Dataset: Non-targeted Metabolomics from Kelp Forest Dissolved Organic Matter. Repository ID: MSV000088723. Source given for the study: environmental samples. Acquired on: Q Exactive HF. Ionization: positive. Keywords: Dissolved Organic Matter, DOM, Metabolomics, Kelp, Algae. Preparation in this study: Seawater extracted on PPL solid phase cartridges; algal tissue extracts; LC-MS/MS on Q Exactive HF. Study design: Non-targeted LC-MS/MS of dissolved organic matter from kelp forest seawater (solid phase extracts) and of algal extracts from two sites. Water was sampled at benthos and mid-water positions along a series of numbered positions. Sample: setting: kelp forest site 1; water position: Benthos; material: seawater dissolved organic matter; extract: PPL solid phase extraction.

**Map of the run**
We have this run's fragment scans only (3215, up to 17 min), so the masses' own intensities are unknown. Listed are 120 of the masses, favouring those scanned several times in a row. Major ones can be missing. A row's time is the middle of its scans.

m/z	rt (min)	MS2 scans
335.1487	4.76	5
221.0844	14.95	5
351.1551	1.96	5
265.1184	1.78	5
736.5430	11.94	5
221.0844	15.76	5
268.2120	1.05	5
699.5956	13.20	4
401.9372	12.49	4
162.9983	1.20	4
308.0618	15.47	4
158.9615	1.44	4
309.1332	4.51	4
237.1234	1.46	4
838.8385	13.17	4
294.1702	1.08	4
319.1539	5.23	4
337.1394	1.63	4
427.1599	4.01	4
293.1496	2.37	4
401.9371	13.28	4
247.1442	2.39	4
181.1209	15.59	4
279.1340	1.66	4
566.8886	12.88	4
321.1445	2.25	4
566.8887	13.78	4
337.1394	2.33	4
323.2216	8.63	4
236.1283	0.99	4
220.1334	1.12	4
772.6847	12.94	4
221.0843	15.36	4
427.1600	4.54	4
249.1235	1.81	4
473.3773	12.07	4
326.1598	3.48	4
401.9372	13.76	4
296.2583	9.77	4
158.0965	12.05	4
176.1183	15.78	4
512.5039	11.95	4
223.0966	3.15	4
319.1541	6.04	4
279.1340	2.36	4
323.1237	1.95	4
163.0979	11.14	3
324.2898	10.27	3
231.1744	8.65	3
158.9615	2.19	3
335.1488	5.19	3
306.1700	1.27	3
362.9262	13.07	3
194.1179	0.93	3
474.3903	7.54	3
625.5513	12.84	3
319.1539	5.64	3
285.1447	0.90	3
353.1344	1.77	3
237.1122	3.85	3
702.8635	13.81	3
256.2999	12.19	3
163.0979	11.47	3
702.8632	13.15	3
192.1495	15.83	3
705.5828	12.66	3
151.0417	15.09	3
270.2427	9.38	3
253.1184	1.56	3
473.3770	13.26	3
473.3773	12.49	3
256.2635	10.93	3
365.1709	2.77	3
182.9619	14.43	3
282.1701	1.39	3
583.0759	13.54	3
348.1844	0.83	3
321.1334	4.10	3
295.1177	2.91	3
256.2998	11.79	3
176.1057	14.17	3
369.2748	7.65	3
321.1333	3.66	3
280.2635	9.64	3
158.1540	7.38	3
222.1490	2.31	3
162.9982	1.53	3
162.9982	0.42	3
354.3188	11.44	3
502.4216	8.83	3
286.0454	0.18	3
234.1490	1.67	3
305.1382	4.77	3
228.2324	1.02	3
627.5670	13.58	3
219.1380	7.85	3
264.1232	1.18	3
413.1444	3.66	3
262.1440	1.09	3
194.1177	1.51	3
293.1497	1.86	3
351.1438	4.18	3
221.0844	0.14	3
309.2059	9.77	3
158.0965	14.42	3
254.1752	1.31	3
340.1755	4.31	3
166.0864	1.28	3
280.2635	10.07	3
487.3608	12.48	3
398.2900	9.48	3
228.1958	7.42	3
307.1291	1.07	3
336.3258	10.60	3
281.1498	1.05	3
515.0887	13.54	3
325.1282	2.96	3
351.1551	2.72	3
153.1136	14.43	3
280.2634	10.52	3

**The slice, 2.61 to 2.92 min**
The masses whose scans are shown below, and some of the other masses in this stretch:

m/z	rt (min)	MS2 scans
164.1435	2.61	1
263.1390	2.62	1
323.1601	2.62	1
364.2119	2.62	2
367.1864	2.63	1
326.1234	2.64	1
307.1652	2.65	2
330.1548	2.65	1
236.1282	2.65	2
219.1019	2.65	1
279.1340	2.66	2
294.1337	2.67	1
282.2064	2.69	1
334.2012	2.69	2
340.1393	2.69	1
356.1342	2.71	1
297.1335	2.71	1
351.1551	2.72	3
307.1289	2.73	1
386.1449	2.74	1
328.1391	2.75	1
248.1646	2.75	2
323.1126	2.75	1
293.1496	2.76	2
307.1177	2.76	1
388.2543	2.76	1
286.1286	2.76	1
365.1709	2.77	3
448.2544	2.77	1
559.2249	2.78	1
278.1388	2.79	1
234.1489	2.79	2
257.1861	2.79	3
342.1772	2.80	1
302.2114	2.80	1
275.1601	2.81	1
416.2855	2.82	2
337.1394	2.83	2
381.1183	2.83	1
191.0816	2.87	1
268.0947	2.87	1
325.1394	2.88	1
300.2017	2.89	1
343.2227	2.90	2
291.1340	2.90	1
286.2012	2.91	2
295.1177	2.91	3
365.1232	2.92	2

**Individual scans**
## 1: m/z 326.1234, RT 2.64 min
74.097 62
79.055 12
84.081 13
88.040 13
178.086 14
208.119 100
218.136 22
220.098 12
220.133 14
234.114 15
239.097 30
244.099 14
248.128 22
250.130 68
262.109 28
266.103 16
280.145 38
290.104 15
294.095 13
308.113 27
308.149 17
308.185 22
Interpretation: C15H20NO7+; most likely C15H19NO7 as [M+H]+. No structure assigned.

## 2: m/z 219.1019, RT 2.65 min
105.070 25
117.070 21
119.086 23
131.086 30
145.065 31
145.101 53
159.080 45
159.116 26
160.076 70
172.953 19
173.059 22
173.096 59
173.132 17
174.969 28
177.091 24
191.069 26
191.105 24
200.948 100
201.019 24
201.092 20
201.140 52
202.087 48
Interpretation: Neutral losses: H2O to 201.092, C2H2O to 177.091, CH2O2 to 173.096, C2H2O3 to 145.101. Fragments with one fitting formula: 160.076 C10H10NO+, 145.101 C11H13+, 145.065 C10H9O+, 131.086 C10H11+, 119.086 C9H11+, 117.070 C9H9+, 105.070 C8H9+.

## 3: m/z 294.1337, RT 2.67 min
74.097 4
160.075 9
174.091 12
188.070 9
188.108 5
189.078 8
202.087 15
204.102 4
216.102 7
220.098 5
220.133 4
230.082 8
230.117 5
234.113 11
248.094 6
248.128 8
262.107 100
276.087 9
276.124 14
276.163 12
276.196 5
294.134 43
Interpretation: C15H20NO5+; most likely C15H19NO5 as [M+H]+. No structure assigned.
Peak assignments:
- 74.097 = C4H12N+
- 160.075 = C10H10NO+
- 188.108 = C12H14NO+
- 202.087 = C12H12NO2+ loss of C3H8O3
- 204.102 = C12H14NO2+ loss of C3H6O3
- 216.102 = C13H14NO2+ loss of C2H6O3
- 220.098 = C12H14NO3+ loss of C3H6O2
- 220.133 = C13H18NO2+ loss of C2H2O3
- 230.082 = C13H12NO3+
- 230.117 = C14H16NO2+ loss of CH2O2 + H2O
- 234.113 = C13H16NO3+ loss of C2H4O2
- 248.128 = C14H18NO3+ loss of CH2O2
- 262.107 = C14H16NO4+ loss of CH4O
- 276.124 = C15H18NO4+ loss of H2O
- 294.134 = C15H20NO5+ (precursor)

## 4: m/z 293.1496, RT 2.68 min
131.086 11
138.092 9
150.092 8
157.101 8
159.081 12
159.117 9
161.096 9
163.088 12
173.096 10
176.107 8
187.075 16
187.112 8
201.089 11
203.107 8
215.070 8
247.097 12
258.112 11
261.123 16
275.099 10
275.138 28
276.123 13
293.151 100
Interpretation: Ion formula probably C15H21N2O4+.
Peak assignments:
- 131.086 = C10H11+
- 138.092 = C8H12NO+
- 150.092 = C9H12NO+
- 157.101 = C12H13+
- 159.081 = C11H11O+
- 159.117 = C12H15+
- 161.096 = C11H13O+
- 163.088 = C9H11N2O+
- 173.096 = C12H13O+
- 176.107 = C11H14NO+
- 187.075 = C12H11O2+
- 187.112 = C13H15O+
- 203.107 = C13H15O2+ loss of C2H6N2O2
- 215.070 = C13H11O3+
- 247.097 = C14H15O4+ loss of CH6N2
- 276.123 = C15H18NO4+ loss of NH3
- 293.151 = C15H21N2O4+ (precursor)

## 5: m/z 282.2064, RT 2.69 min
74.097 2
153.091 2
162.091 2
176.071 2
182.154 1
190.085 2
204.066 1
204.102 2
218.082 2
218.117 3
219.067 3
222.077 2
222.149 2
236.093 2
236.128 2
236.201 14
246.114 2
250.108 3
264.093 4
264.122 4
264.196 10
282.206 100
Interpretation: Ion formula C16H28NO3+; adduct and structure open. This scan alone may not settle the call.

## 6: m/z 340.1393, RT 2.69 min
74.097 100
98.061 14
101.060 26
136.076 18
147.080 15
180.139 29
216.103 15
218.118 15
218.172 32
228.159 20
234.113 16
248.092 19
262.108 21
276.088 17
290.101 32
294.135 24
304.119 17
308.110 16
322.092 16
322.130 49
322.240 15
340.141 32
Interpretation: C16H22NO7+; most likely C16H21NO7 as [M+H]+. No structure assigned.
Peak assignments:
- 74.097 = C4H12N+
- 98.061 = C5H8NO+
- 101.060 = C5H9O2+
- 136.076 = C8H10NO+
- 147.080 = C10H11O+
- 180.139 = C11H18NO+
- 216.103 = C13H14NO2+
- 218.118 = C13H16NO2+
- 234.113 = C13H16NO3+
- 248.092 = C13H14NO4+ loss of C3H8O3
- 262.108 = C14H16NO4+ loss of C2H6O3
- 276.088 = C14H14NO5+
- 294.135 = C15H20NO5+ loss of CH2O2
- 304.119 = C16H18NO5+ loss of 2 H2O
- 322.130 = C16H20NO6+ loss of H2O
- 340.141 = C16H22NO7+ (precursor)

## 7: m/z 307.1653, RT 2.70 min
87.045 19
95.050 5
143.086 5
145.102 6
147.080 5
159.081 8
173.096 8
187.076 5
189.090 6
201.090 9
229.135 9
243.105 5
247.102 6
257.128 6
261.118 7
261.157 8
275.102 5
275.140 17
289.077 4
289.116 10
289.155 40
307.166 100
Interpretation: C16H23N2O4+; most likely C16H22N2O4 as [M+H]+. No structure assigned.
Peak assignments:
- 87.045 = C4H7O2+
- 95.050 = C6H7O+
- 143.086 = C11H11+
- 145.102 = C11H13+
- 147.080 = C10H11O+
- 159.081 = C11H11O+
- 173.096 = C12H13O+
- 187.076 = C12H11O2+
- 275.140 = C15H19N2O3+ loss of CH4O
- 289.155 = C16H21N2O3+ loss of H2O
- 307.166 = C16H23N2O4+ (precursor)

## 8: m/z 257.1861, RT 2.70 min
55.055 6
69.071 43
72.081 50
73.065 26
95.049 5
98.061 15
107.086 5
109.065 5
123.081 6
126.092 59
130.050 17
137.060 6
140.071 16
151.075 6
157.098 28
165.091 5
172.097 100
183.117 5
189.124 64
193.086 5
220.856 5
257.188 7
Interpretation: C13H25N2O3+; most likely C13H24N2O3 as [M+H]+. No structure assigned.
Peak assignments:
- 55.055 = C4H7+
- 69.071 = C5H9+
- 72.081 = C4H10N+
- 73.065 = C4H9O+
- 95.049 = C6H7O+
- 98.061 = C5H8NO+
- 107.086 = C8H11+
- 109.065 = C7H9O+
- 123.081 = C8H11O+
- 126.092 = C7H12NO+
- 130.050 = C5H8NO3+
- 137.060 = C8H9O2+
- 140.071 = C7H10NO2+
- 157.098 = C7H13N2O2+
- 165.091 = C10H13O2+
- 172.097 = C8H14NO3+ loss of C5H11N
- 189.124 = C8H17N2O3+ loss of C5H8
- 257.188 = C13H25N2O3+ (precursor)

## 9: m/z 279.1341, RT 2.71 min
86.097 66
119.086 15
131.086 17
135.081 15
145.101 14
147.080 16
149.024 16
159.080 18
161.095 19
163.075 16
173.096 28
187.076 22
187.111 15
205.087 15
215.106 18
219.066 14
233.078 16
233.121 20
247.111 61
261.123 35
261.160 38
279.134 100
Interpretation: Ion formula probably C14H19N2O4+. This scan alone may not settle the call.
Peak assignments:
- 86.097 = C5H12N+
- 119.086 = C9H11+
- 131.086 = C10H11+
- 135.081 = C9H11O+
- 145.101 = C11H13+
- 147.080 = C10H11O+
- 149.024 = C8H5O3+
- 159.080 = C11H11O+
- 163.075 = C10H11O2+
- 173.096 = C12H13O+
- 187.076 = C12H11O2+ loss of C2H8N2O2
- 205.087 = C12H13O3+ loss of C2H6N2O
- 219.066 = C12H11O4+ loss of C2H8N2
- 261.123 = C14H17N2O3+ loss of H2O
- 279.134 = C14H19N2O4+ (precursor)

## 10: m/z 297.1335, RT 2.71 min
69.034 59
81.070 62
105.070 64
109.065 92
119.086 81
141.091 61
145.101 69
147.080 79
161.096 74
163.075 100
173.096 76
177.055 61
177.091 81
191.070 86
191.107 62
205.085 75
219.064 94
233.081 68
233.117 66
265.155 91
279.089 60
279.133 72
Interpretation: Ion formula C15H21O6+; adduct and structure open.
Peak assignments:
- 69.034 = C4H5O+
- 81.070 = C6H9+
- 105.070 = C8H9+
- 109.065 = C7H9O+
- 119.086 = C9H11+
- 141.091 = C8H13O2+
- 145.101 = C11H13+
- 147.080 = C10H11O+
- 161.096 = C11H13O+
- 173.096 = C12H13O+
- 177.055 = C10H9O3+
- 177.091 = C11H13O2+
- 191.070 = C11H11O3+
- 191.107 = C12H15O2+
- 233.081 = C13H13O4+
- 233.117 = C14H17O3+ loss of CH2O2 + H2O

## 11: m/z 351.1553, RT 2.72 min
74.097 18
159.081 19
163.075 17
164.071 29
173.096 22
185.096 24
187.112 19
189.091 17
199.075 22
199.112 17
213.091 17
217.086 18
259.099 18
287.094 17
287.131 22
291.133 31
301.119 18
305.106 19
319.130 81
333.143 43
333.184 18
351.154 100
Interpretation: Neutral losses: CH4O to 319.130. Fragments with one fitting formula: 159.081 C11H11O+, 74.097 C4H12N+.

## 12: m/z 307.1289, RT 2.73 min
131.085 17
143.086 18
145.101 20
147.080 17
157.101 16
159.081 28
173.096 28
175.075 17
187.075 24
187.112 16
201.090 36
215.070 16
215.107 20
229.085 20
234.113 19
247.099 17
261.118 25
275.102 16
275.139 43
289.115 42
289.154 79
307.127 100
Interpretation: Ion formula C15H19N2O5+; adduct and structure open. This scan alone may not settle the call.
Peak assignments:
- 131.085 = C10H11+
- 143.086 = C11H11+
- 145.101 = C11H13+
- 147.080 = C10H11O+
- 157.101 = C12H13+
- 159.081 = C11H11O+
- 173.096 = C12H13O+
- 175.075 = C11H11O2+
- 187.075 = C12H11O2+
- 187.112 = C13H15O+
- 215.070 = C13H11O3+ loss of C2H8N2O2
- 215.107 = C14H15O2+ loss of CH4N2O3
- 234.113 = C13H16NO3+ loss of C2H3NO2
- 307.127 = C15H19N2O5+ (precursor)

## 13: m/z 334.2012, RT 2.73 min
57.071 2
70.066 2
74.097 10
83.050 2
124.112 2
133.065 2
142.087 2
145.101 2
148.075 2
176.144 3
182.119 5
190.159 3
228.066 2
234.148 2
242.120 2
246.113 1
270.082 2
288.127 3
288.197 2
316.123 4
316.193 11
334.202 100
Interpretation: C19H28NO4+; most likely C19H27NO4 as [M+H]+. No structure assigned.
Ranked candidates for C19H27NO4 [M+H]+:
- Drotebanol, COc1ccc2c(c1OC)C13CCN(C)C(C2)C1(O)CCC(O)C3: 12%
- none of these: 88%
Peak assignments:
- 57.071 = C4H9+
- 70.066 = C4H8N+
- 74.097 = C4H12N+
- 83.050 = C5H7O+
- 124.112 = C8H14N+
- 133.065 = C9H9O+
- 142.087 = C7H12NO2+
- 145.101 = C11H13+
- 176.144 = C12H18N+
- 182.119 = C10H16NO2+
- 190.159 = C13H20N+
- 246.113 = C14H16NO3+ loss of C5H12O
- 288.197 = C18H26NO2+ loss of CH2O2
- 316.193 = C19H26NO3+ loss of H2O
- 334.202 = C19H28NO4+ (precursor)

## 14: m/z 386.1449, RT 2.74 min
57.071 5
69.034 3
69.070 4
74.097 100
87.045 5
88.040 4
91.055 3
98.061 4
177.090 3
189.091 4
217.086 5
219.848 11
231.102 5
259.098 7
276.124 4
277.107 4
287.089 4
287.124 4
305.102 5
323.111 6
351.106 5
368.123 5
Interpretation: Ion formula probably C17H24NO9+. This scan alone may not settle the call.
Peak assignments:
- 57.071 = C4H9+
- 87.045 = C4H7O2+
- 217.086 = C13H13O3+
- 231.102 = C14H15O3+
- 259.098 = C15H15O4+

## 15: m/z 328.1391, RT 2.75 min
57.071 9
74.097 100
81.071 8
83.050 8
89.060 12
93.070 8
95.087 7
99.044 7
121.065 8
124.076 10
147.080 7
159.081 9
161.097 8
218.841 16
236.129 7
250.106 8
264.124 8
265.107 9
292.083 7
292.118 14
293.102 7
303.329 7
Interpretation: Ion formula probably C15H22NO7+.
Peak assignments:
- 57.071 = C4H9+
- 74.097 = C4H12N+
- 81.071 = C6H9+
- 83.050 = C5H7O+
- 89.060 = C4H9O2+
- 93.070 = C7H9+
- 95.087 = C7H11+
- 99.044 = C5H7O2+
- 121.065 = C8H9O+
- 124.076 = C7H10NO+
- 147.080 = C10H11O+
- 159.081 = C11H11O+
- 161.097 = C11H13O+
- 236.129 = C13H18NO3+ loss of C2H4O4
- 264.124 = C14H18NO4+ loss of CH2O2 + H2O
- 292.118 = C15H18NO5+ loss of 2 H2O
- 293.102 = C15H17O6+ loss of H2O + NH3

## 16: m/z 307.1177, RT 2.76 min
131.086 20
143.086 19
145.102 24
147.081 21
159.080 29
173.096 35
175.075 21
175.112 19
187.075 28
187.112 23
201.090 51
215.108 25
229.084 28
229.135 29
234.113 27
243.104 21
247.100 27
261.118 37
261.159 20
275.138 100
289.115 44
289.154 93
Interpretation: Ion formula probably C16H19O6+. This scan alone may not settle the call.

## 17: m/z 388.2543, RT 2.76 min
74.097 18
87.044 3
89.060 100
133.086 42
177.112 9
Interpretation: Likely Octaethylene glycol, OCCOCCOCCOCCOCCOCCOCCOCCO (C16H34O9, [M+NH4]+). Class: Organooxygen compounds.
Ranked candidates for C16H34O9 [M+NH4]+:
- Octaethylene glycol, OCCOCCOCCOCCOCCOCCOCCOCCO: 90%
- none of these: 10%
Peak assignments:
- 89.060 = C4H9O2+ (*CCOCCO)
- 133.086 = C6H13O3+ (*CCOCCOCCO)
- 177.112 = C8H17O4+ (*CCOCCOCCOCCO)

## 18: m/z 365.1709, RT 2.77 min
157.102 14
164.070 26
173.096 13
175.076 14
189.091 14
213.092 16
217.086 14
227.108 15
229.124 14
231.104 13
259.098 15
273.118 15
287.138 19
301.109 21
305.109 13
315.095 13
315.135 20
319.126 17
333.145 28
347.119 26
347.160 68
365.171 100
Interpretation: C18H25N2O6+; most likely C18H24N2O6 as [M+H]+. No structure assigned. This scan alone may not settle the call.
Peak assignments:
- 157.102 = C12H13+
- 164.070 = C9H10NO2+
- 173.096 = C12H13O+
- 175.076 = C11H11O2+
- 189.091 = C12H13O2+
- 213.092 = C14H13O2+
- 217.086 = C13H13O3+
- 227.108 = C15H15O2+
- 231.104 = C17H13N+•
- 287.138 = C13H21NO6+•
- 315.135 = C17H19N2O4+
- 333.145 = C17H21N2O5+ loss of CH4O
- 347.160 = C18H23N2O5+ loss of H2O
- 365.171 = C18H25N2O6+ (precursor)

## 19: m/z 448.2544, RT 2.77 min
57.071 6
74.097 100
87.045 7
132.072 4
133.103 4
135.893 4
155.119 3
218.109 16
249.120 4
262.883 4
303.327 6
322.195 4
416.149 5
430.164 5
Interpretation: Fragments with one fitting formula: 87.045 C4H7O2+, 74.097 C4H12N+.

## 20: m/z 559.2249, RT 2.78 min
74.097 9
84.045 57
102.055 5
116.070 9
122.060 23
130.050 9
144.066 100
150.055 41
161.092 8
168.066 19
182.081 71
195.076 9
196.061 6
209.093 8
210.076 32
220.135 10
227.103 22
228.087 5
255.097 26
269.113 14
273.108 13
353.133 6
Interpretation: C23H35N4O12+; most likely C23H34N4O12 as [M+H]+. No structure assigned.
Peak assignments:
- 74.097 = C4H12N+
- 84.045 = C4H6NO+
- 102.055 = C4H8NO2+
- 116.070 = C5H10NO2+
- 122.060 = C7H8NO+
- 130.050 = C5H8NO3+
- 144.066 = C6H10NO3+
- 150.055 = C8H8NO2+
- 161.092 = C6H13N2O3+
- 168.066 = C8H10NO3+
- 182.081 = C9H12NO3+
- 195.076 = C9H11N2O3+
- 196.061 = C9H10NO4+
- 209.093 = C10H13N2O3+
- 210.076 = C10H12NO4+
- 220.135 = C13H18NO2+
- 227.103 = C10H15N2O4+
- 228.087 = C10H14NO5+
- 269.113 = C12H17N2O5+
- 273.108 = C11H17N2O6+

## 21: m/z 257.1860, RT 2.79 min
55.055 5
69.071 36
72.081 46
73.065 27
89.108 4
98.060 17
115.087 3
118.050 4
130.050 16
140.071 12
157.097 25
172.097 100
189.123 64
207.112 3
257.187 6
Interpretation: C13H25N2O3+; most likely C13H24N2O3 as [M+H]+. No structure assigned.
Peak assignments:
- 55.055 = C4H7+
- 69.071 = C5H9+
- 72.081 = C4H10N+
- 73.065 = C4H9O+
- 98.060 = C5H8NO+
- 118.050 = C4H8NO3+
- 130.050 = C5H8NO3+
- 140.071 = C7H10NO2+
- 157.097 = C7H13N2O2+
- 172.097 = C8H14NO3+ loss of C5H11N
- 189.123 = C8H17N2O3+ loss of C5H8
- 257.187 = C13H25N2O3+ (precursor)

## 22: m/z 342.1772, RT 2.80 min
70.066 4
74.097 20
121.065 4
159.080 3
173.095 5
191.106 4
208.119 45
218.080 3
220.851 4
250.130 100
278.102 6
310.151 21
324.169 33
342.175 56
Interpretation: Neutral losses: H2O to 324.169, CH4O to 310.151. Fragments with one fitting formula: 74.097 C4H12N+.

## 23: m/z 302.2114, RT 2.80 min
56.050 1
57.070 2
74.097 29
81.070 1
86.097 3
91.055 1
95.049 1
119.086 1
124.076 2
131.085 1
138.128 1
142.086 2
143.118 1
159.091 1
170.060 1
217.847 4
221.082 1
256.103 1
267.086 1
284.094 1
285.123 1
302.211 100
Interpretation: C19H28NO2+; most likely C19H27NO2 as [M+H]+. No structure assigned.
Peak assignments:
- 57.070 = C4H9+
- 74.097 = C4H12N+
- 86.097 = C5H12N+
- 124.076 = C7H10NO+
- 138.128 = C9H16N+
- 142.086 = C7H12NO2+
- 302.211 = C19H28NO2+ (precursor)

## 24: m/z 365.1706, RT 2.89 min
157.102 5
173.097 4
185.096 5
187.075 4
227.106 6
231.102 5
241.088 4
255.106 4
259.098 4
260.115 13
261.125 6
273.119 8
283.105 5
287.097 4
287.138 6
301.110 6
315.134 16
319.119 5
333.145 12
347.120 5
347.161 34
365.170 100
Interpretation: Ion formula probably C18H25N2O6+.
Peak assignments:
- 157.102 = C12H13+
- 173.097 = C12H13O+
- 185.096 = C13H13O+
- 187.075 = C12H11O2+
- 231.102 = C14H15O3+
- 259.098 = C15H15O4+
- 261.125 = C14H17N2O3+
- 287.138 = C13H21NO6+•
- 315.134 = C17H19N2O4+
- 319.119 = C17H19O6+ loss of CH6N2
- 333.145 = C17H21N2O5+ loss of CH4O
- 347.161 = C18H23N2O5+ loss of H2O
- 365.170 = C18H25N2O6+ (precursor)

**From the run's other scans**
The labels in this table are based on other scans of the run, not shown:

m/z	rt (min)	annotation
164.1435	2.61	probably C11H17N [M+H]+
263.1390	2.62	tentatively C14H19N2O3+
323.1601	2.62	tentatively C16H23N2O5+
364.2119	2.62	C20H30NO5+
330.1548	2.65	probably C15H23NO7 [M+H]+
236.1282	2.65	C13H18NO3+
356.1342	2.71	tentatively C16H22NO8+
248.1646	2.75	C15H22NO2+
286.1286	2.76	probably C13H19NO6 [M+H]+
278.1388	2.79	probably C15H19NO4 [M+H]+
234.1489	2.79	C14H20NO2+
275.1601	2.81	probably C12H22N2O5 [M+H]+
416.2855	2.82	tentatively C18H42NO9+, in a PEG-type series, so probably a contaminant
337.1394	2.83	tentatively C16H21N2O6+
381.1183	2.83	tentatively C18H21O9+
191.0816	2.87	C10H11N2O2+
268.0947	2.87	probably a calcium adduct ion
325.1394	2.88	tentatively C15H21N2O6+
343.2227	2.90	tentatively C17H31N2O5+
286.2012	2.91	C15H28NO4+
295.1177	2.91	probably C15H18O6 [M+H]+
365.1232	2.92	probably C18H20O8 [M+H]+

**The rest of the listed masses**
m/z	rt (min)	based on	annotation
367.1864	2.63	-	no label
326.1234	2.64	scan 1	probably C15H19NO7 [M+H]+
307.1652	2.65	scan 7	probably C16H22N2O4 [M+H]+
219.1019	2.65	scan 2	no label
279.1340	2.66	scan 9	tentatively C14H19N2O4+
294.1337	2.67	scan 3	probably C15H19NO5 [M+H]+
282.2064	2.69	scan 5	probably C16H28NO3+
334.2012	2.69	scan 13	probably C19H27NO4 [M+H]+
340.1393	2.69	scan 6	probably C16H21NO7 [M+H]+
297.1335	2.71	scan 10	C15H21O6+
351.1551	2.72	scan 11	no label
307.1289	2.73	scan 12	probably C15H19N2O5+
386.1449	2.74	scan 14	tentatively C17H24NO9+
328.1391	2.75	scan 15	tentatively C15H22NO7+
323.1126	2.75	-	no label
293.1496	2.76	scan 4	tentatively C15H21N2O4+
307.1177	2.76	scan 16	tentatively C16H19O6+
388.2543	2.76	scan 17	likely Octaethylene glycol, C16H34O9 [M+NH4]+, usually a lab contaminant
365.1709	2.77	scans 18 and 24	probably C18H24N2O6 [M+H]+
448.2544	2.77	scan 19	no label
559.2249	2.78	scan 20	probably C23H34N4O12 [M+H]+
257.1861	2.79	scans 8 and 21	probably C13H24N2O3 [M+H]+
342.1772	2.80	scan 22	no label
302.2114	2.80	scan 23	probably C19H27NO2 [M+H]+
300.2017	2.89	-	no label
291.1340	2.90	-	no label